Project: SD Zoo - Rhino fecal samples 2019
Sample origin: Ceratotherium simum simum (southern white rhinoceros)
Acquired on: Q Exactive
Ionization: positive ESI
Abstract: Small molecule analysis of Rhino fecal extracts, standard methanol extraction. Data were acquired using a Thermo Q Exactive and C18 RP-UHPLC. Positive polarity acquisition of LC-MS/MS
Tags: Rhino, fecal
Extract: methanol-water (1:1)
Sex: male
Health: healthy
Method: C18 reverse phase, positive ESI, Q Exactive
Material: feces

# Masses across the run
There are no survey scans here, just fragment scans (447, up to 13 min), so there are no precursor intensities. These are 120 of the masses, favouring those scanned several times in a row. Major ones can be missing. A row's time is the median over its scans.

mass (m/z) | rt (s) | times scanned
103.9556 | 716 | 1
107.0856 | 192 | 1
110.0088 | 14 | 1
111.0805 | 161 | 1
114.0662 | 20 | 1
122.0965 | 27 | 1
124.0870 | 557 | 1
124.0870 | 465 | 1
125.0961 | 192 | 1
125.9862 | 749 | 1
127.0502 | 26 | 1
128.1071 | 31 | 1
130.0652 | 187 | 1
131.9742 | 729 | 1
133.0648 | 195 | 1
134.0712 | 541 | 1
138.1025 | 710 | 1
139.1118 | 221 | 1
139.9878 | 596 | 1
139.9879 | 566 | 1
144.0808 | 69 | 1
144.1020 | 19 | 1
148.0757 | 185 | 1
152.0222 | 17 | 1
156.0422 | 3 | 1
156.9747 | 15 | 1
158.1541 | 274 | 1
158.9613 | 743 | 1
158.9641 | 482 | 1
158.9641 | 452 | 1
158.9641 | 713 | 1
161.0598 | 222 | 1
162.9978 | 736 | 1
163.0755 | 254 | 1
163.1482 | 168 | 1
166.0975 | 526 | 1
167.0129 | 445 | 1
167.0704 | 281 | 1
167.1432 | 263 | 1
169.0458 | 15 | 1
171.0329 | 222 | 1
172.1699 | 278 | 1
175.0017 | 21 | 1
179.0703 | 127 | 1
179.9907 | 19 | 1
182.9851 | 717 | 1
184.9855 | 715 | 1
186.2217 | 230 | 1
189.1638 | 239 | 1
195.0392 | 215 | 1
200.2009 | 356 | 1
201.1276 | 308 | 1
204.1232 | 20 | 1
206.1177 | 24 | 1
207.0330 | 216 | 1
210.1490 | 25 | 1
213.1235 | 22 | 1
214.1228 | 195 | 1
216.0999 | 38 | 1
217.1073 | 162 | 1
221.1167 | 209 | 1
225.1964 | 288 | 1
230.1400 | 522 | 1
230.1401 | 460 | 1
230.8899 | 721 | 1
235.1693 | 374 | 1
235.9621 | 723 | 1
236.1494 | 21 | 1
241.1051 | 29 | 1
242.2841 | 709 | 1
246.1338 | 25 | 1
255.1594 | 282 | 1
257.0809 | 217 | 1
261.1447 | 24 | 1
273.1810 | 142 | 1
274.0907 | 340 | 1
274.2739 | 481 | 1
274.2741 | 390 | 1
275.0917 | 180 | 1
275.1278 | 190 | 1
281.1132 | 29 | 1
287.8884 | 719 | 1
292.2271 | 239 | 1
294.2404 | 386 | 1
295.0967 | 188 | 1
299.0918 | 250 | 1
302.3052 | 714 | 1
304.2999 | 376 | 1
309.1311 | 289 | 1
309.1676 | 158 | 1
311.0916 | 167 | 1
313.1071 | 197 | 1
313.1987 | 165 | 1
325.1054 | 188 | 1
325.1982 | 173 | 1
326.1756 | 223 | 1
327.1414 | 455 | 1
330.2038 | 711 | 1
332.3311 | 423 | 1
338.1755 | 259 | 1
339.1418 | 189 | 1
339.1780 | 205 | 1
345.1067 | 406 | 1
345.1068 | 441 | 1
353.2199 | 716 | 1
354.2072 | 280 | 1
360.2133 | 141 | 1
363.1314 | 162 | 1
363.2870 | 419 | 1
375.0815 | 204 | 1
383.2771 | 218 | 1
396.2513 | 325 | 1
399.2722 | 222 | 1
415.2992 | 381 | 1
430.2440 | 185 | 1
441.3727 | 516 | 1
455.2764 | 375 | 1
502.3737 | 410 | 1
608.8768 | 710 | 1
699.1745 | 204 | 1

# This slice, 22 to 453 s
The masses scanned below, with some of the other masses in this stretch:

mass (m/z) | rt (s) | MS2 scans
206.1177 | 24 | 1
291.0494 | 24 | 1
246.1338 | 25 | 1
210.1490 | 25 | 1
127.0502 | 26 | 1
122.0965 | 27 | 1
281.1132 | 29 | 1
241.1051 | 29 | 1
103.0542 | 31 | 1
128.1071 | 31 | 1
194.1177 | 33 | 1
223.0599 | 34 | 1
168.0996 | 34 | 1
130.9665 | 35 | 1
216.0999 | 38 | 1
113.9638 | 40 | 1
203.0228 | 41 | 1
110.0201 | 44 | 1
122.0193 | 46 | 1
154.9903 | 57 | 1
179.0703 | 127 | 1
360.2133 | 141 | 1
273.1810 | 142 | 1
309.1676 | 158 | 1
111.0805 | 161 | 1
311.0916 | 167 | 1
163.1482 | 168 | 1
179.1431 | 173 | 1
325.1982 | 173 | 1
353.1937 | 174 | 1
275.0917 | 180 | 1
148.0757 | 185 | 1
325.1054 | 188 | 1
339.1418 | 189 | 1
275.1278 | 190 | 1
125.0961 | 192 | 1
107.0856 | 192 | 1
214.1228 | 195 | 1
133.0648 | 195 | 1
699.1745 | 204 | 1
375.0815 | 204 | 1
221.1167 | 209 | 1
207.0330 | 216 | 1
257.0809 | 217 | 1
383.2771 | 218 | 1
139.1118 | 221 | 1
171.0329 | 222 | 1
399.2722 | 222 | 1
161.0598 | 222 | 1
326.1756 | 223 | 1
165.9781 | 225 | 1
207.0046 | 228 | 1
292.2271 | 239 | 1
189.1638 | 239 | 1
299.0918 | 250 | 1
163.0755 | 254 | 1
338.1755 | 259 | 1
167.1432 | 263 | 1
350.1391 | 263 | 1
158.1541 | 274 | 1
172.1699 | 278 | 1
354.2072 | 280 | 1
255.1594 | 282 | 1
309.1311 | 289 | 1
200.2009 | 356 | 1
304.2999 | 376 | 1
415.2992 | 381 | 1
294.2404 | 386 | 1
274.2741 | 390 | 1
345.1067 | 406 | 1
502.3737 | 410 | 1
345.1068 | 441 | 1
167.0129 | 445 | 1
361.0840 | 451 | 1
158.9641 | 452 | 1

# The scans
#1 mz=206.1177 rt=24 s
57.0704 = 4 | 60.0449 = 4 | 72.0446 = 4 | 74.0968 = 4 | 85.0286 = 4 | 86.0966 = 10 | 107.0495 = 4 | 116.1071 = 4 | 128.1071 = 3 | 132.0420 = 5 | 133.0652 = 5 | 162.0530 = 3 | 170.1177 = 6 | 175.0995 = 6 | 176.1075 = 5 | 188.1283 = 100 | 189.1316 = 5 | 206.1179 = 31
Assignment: Composition C12H16NO2+; not identified further. This scan alone may not settle the call. Much of the strong signal is not assigned to this ion.

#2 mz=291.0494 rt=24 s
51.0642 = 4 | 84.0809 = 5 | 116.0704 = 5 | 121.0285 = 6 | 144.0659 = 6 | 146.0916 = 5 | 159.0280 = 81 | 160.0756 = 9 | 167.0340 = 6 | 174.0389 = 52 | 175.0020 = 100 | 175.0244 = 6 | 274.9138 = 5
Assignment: Best ion formula, uncertain: C10H12KN4O4+. This ion alone may not settle the call. Confidence 0.69.
Peak assignments:
- 84.0809 = C5H10N+
- 116.0704 = C5H10NO2+
- 121.0285 = C7H5O2+
- 144.0659 = C6H10NO3+
- 174.0389 = C4H6N4O4+•

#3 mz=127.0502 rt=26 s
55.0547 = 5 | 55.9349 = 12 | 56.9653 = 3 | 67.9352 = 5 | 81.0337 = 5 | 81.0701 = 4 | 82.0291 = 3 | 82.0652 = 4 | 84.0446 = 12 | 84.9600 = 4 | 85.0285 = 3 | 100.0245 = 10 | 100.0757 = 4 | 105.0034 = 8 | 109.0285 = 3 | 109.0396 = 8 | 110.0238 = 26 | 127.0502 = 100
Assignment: Tentatively Thymine, Cc1cnc(O)nc1O (C5H6N2O2, [M+H]+).

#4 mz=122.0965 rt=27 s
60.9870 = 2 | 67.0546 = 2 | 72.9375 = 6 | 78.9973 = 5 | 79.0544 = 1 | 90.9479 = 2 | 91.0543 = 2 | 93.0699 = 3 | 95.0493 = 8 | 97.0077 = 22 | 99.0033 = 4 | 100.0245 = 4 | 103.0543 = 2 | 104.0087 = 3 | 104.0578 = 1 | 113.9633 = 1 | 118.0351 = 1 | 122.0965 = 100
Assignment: Best ion formula, uncertain: C8H12N+. This scan alone may not settle the call.

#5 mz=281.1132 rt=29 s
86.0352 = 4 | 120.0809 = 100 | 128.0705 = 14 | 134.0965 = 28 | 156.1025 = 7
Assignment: Likely formula C13H16N2O5 ([M+H]+, ion C13H17N2O5+). Confidence 0.81. Class: Carboxylic acids and derivatives.
Peak assignments:
- 120.0809 = C8H10N+
- 128.0705 = C6H10NO2+
- 134.0965 = C9H12N+
- 156.1025 = C8H14NO2+
Possible structures for C13H16N2O5 [M+H]+ (probability):
- H-phe-asp-oh, NC(Cc1ccccc1)C(=O)NC(CC(=O)O)C(=O)O (47%)
- Asp-Phe, NC(CC(=O)O)C(=O)NC(Cc1ccccc1)C(=O)O (9%)
- other (44%)

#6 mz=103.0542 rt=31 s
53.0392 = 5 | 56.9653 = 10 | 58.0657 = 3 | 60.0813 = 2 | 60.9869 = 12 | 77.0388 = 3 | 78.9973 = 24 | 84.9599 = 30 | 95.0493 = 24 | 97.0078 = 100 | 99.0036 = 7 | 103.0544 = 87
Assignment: Composition C8H7+; not identified further. Possibly formed in the source. Much of the strong signal is not assigned to this ion.

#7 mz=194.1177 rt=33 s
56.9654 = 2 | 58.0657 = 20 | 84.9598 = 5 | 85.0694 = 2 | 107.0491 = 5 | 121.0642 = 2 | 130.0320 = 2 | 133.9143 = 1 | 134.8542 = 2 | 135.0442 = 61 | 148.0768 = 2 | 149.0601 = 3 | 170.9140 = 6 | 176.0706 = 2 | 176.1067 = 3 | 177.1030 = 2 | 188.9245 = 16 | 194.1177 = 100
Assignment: Tentatively (4-carboxyphenyl)methyl-trimethylazanium, C[N+](C)(C)Cc1ccc(C(=O)O)cc1 (C11H16NO2, [M]+). Confidence 0.66.
Peak assignments:
- 58.0657 = C3H8N+
- 107.0491 = C7H7O+ (loss of C4H9NO)
- 135.0442 = C8H7O2+ (loss of C3H9N)
- 149.0601 = C9H9O2+ (loss of C2H7N)
- 176.1067 = C11H14NO+ (loss of H2O)
- 194.1177 = C11H16NO2+ precursor
Possible structures for C11H16NO2 [M]+ (probability):
- (4-carboxyphenyl)methyl-trimethylazanium, C[N+](C)(C)Cc1ccc(C(=O)O)cc1 (66%)
- (3-carboxyphenyl)methyl-trimethylazanium, C[N+](C)(C)Cc1cccc(C(=O)O)c1 (3%)
- other (31%)

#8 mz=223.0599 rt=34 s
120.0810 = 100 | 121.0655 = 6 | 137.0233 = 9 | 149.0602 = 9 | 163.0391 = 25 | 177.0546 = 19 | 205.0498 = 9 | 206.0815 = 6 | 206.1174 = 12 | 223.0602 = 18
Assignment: Precursor loses CH2O2 to 177.0546, C2H4O2 to 163.0391. Low-mass fragments fit 121.0655 C8H9O+. No formula scored well. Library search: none.

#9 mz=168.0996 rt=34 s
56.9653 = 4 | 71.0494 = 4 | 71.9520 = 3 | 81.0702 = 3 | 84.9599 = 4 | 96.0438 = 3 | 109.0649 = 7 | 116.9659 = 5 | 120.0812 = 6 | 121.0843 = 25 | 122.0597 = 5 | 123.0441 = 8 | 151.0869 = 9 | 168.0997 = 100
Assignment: Composition C7H15NNaO2+; not identified further. This ion alone may not settle the call.

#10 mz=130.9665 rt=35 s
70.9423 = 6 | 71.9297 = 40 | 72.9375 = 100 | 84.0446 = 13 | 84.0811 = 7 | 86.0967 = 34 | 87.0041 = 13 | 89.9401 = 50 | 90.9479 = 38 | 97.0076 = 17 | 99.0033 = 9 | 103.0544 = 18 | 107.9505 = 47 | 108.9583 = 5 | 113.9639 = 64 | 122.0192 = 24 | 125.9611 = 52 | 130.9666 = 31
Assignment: Probably not a sample metabolite as such: iron adduct ion, FeC2H5NO2+. Confidence 0.97.

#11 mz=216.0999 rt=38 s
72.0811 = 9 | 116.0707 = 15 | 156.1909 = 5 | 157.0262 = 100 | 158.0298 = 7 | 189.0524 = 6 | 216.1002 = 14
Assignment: Composition C11H15NNaO2+; not identified further. This scan alone may not settle the call. Confidence 0.91.
Peak assignments:
- 72.0811 = C4H10N+
- 116.0707 = C5H10NO2+
- 157.0262 = C8H6NaO2+ (loss of C3H9N)
- 216.1002 = C11H15NNaO2+ precursor

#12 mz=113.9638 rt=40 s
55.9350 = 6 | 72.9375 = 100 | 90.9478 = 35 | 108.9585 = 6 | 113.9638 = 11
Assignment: Reads as inorganic or metal-containing ion. Confidence 0.80.

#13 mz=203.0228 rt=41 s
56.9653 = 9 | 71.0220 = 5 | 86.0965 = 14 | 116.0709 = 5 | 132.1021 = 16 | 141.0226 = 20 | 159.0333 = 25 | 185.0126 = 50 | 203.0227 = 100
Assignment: Probably not a sample metabolite as such: calcium adduct ion, CaC6H11O5+. Confidence 0.80.

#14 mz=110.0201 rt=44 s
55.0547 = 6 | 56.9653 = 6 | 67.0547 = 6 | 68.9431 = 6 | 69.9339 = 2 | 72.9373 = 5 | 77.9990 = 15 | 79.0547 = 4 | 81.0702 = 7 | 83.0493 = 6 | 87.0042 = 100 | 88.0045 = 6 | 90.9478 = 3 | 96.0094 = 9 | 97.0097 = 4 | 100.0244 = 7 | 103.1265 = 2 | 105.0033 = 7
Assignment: Reads as inorganic or metal-containing ion. This scan alone may not settle the call. Confidence 0.89.

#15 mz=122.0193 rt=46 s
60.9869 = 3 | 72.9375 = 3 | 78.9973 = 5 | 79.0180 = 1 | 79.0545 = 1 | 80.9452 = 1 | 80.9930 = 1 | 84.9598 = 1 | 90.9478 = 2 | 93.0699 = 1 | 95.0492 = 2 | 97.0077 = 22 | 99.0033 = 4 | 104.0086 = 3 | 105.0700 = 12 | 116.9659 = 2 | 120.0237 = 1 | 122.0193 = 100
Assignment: Precursor loses H2O to 104.0086. No formula scored well. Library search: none.

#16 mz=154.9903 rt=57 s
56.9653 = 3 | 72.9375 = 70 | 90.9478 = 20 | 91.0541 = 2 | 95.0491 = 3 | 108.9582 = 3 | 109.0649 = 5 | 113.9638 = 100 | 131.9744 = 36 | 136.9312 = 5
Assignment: Reads as inorganic or metal-containing ion. Confidence 0.80.

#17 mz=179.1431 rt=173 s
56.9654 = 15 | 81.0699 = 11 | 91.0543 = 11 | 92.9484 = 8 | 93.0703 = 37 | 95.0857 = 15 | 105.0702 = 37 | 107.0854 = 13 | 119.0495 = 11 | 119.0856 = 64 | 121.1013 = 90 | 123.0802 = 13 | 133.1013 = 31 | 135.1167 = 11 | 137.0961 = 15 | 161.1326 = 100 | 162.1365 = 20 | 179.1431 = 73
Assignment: Likely formula C12H18O ([M+H]+, ion C12H19O+). Confidence 0.79.
Peak assignments:
- 81.0699 = C6H9+ (loss of C6H10O)
- 91.0543 = C7H7+ (loss of C5H12O)
- 93.0703 = C7H9+ (loss of C5H10O)
- 95.0857 = C7H11+ (loss of C5H8O)
- 105.0702 = C8H9+ (loss of C4H10O)
- 107.0854 = C8H11+ (loss of C4H8O)
- 119.0856 = C9H11+ (loss of C3H8O)
- 121.1013 = C9H13+ (loss of C3H6O)
- 123.0802 = C8H11O+ (loss of C4H8)
- 133.1013 = C10H13+ (loss of C2H6O)
- 135.1167 = C10H15+ (loss of C2H4O)
- 137.0961 = C9H13O+ (loss of C3H6)
- 161.1326 = C12H17+ (loss of H2O)
- 179.1431 = C12H19O+ precursor

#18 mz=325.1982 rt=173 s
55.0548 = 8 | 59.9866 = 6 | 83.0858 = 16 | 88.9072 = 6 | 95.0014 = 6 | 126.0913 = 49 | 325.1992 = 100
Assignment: Low-mass fragments fit 126.0913 C7H12NO+, 83.0858 C6H11+, 55.0548 C4H7+. No formula scored well. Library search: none.

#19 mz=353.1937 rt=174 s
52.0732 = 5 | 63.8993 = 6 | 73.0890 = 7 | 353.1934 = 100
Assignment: Best ion formula, uncertain: C17H30NaO6+. This scan alone may not settle the call.

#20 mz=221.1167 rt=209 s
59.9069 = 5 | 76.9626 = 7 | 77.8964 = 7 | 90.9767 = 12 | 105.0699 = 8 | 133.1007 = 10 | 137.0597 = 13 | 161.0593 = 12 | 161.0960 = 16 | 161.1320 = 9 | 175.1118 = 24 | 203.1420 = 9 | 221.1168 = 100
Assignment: Composition C13H17O3+; not identified further. This scan alone may not settle the call. Confidence 0.95.
Peak assignments:
- 105.0699 = C8H9+
- 133.1007 = C10H13+ (loss of C3H4O3)
- 137.0597 = C8H9O2+ (loss of C5H8O)
- 161.0593 = C10H9O2+ (loss of C3H8O)
- 161.0960 = C11H13O+ (loss of C2H4O2)
- 175.1118 = C12H15O+ (loss of CH2O2)
- 221.1168 = C13H17O3+ precursor

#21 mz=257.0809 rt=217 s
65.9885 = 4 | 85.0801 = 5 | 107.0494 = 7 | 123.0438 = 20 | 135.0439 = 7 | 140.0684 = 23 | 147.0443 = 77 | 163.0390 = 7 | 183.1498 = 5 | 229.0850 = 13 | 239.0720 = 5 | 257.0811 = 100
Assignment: Likely formula C15H12O4 ([M+H]+, ion C15H13O4+). Confidence 0.78.
Peak assignments:
- 107.0494 = C7H7O+
- 123.0438 = C7H7O2+
- 135.0439 = C8H7O2+
- 147.0443 = C9H7O2+
- 163.0390 = C9H7O3+ (loss of C6H6O)
- 257.0811 = C15H13O4+ precursor
Possible structures for C15H12O4 [M+H]+ (probability):
- Demethyl medicarpin, Oc1ccc2c(c1)OC1c3ccc(O)cc3OCC21 (19%)
- other (81%)

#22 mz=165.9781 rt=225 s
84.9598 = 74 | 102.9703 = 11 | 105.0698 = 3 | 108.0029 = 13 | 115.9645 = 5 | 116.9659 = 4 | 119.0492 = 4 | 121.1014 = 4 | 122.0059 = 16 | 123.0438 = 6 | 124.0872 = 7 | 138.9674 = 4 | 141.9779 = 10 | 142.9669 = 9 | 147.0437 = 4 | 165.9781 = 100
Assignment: Reads as inorganic or metal-containing ion. Confidence 0.80.

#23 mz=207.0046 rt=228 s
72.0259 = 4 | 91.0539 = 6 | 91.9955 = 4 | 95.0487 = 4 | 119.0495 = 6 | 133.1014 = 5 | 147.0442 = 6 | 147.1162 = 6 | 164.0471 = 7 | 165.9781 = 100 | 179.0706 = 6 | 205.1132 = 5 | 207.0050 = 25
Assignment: Best ion formula, uncertain: C9H7N2S2+. Confidence 0.74.
Peak assignments:
- 165.9781 = C7H4NS2+ (loss of C2H3N)
- 207.0050 = C9H7N2S2+ precursor

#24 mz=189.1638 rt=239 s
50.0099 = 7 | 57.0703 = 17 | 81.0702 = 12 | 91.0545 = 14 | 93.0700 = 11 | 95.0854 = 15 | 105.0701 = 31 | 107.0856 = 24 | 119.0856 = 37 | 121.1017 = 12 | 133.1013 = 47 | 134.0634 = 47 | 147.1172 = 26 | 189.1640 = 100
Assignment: Composition C14H21+; not identified further. Confidence 1.00.
Peak assignments:
- 57.0703 = C4H9+
- 81.0702 = C6H9+
- 91.0545 = C7H7+ (loss of C7H14)
- 93.0700 = C7H9+ (loss of C7H12)
- 95.0854 = C7H11+ (loss of C7H10)
- 105.0701 = C8H9+ (loss of C6H12)
- 107.0856 = C8H11+ (loss of C6H10)
- 119.0856 = C9H11+ (loss of C5H10)
- 121.1017 = C9H13+ (loss of C5H8)
- 133.1013 = C10H13+ (loss of C4H8)
- 147.1172 = C11H15+ (loss of C3H6)
- 189.1640 = C14H21+ precursor
Possible structures for C14H22O [M+H-H2O]+ (probability):
- C=CC=CC=CC=CC(O)CCCCC (in silico) (5%)
- other (95%)

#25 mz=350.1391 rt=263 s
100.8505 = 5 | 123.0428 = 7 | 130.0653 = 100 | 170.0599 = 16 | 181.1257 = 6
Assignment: Best ion formula, uncertain: C21H20NO4+. Confidence 0.69.
Peak assignments:
- 130.0653 = C9H8N+
- 170.0599 = C11H8NO+

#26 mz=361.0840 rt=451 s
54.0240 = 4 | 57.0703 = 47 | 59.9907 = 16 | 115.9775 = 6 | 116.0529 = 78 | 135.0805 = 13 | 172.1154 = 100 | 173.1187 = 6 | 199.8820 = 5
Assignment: Low-mass fragments fit 135.0805 C9H11O+, 57.0703 C4H9+. No formula scored well. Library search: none.

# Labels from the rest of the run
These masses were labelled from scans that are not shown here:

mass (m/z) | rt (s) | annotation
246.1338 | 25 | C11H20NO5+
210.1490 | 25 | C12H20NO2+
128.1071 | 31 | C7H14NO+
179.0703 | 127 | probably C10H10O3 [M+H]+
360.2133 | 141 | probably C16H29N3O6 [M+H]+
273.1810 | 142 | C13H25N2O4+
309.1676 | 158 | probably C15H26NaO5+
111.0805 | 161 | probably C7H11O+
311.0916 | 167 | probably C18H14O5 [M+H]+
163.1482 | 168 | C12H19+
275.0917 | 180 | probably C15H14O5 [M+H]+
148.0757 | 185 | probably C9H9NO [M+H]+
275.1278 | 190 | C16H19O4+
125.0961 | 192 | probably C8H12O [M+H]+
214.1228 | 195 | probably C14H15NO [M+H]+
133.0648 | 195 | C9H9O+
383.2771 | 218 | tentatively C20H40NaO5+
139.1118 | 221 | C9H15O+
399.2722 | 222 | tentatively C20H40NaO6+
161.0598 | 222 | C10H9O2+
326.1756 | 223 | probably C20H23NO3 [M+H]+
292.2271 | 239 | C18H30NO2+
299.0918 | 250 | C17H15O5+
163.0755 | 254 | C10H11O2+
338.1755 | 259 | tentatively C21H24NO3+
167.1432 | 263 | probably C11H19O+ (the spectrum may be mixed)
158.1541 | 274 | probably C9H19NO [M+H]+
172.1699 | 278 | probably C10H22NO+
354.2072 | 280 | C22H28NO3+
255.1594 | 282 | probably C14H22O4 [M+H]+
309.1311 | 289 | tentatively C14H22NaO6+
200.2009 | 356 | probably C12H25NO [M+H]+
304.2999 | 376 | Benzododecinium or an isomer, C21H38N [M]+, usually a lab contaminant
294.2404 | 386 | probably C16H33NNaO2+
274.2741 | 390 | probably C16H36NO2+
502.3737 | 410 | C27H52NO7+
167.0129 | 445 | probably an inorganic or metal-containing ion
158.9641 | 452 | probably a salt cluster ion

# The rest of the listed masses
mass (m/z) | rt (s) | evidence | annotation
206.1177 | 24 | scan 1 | probably C12H16NO2+ (the spectrum may be mixed)
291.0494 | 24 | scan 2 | tentatively C10H12KN4O4+
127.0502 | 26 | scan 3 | tentatively Thymine, C5H6N2O2 [M+H]+
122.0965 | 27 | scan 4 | tentatively C8H12N+
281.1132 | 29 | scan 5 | probably C13H16N2O5 [M+H]+
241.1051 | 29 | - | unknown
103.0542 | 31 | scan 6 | probably C8H7+ (the spectrum may be mixed)
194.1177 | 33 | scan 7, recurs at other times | tentatively (4-carboxyphenyl)methyl-trimethylazanium, C11H16NO2 [M]+, usually a lab contaminant (perhaps background, or a peak's tail)
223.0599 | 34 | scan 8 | unknown
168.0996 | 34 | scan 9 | probably C7H15NNaO2+
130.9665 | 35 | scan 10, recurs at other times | probably an iron adduct ion (perhaps background, or a peak's tail)
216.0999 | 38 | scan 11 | probably C11H15NNaO2+
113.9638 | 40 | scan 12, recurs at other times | probably an inorganic or metal-containing ion (perhaps background, or a peak's tail)
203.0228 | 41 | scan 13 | probably a calcium adduct ion
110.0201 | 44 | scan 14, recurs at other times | probably an inorganic or metal-containing ion (perhaps background, or a peak's tail)
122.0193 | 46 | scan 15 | unknown
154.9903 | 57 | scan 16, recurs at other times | probably an inorganic or metal-containing ion (perhaps background, or a peak's tail)
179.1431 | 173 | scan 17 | probably C12H18O [M+H]+
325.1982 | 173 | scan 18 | unknown
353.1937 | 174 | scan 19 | tentatively C17H30NaO6+
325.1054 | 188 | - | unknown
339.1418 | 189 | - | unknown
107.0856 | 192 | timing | probably [M+H-H2O]+ of the molecule that gives 125.0961 (C8H12O)
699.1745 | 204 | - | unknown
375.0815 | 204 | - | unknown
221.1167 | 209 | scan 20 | probably C13H17O3+
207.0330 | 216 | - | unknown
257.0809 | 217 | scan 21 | probably C15H12O4 [M+H]+
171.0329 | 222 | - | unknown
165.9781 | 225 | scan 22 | probably an inorganic or metal-containing ion
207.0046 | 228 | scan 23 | tentatively C9H7N2S2+
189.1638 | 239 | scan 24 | C14H21+
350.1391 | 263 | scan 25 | tentatively C21H20NO4+
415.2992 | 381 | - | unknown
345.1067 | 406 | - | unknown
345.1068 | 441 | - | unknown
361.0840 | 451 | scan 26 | unknown

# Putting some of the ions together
- At 192 s, 2 masses probably come from one molecule, C8H12O: 125.0961 [M+H]+ and 107.0856 [M+H-H2O]+.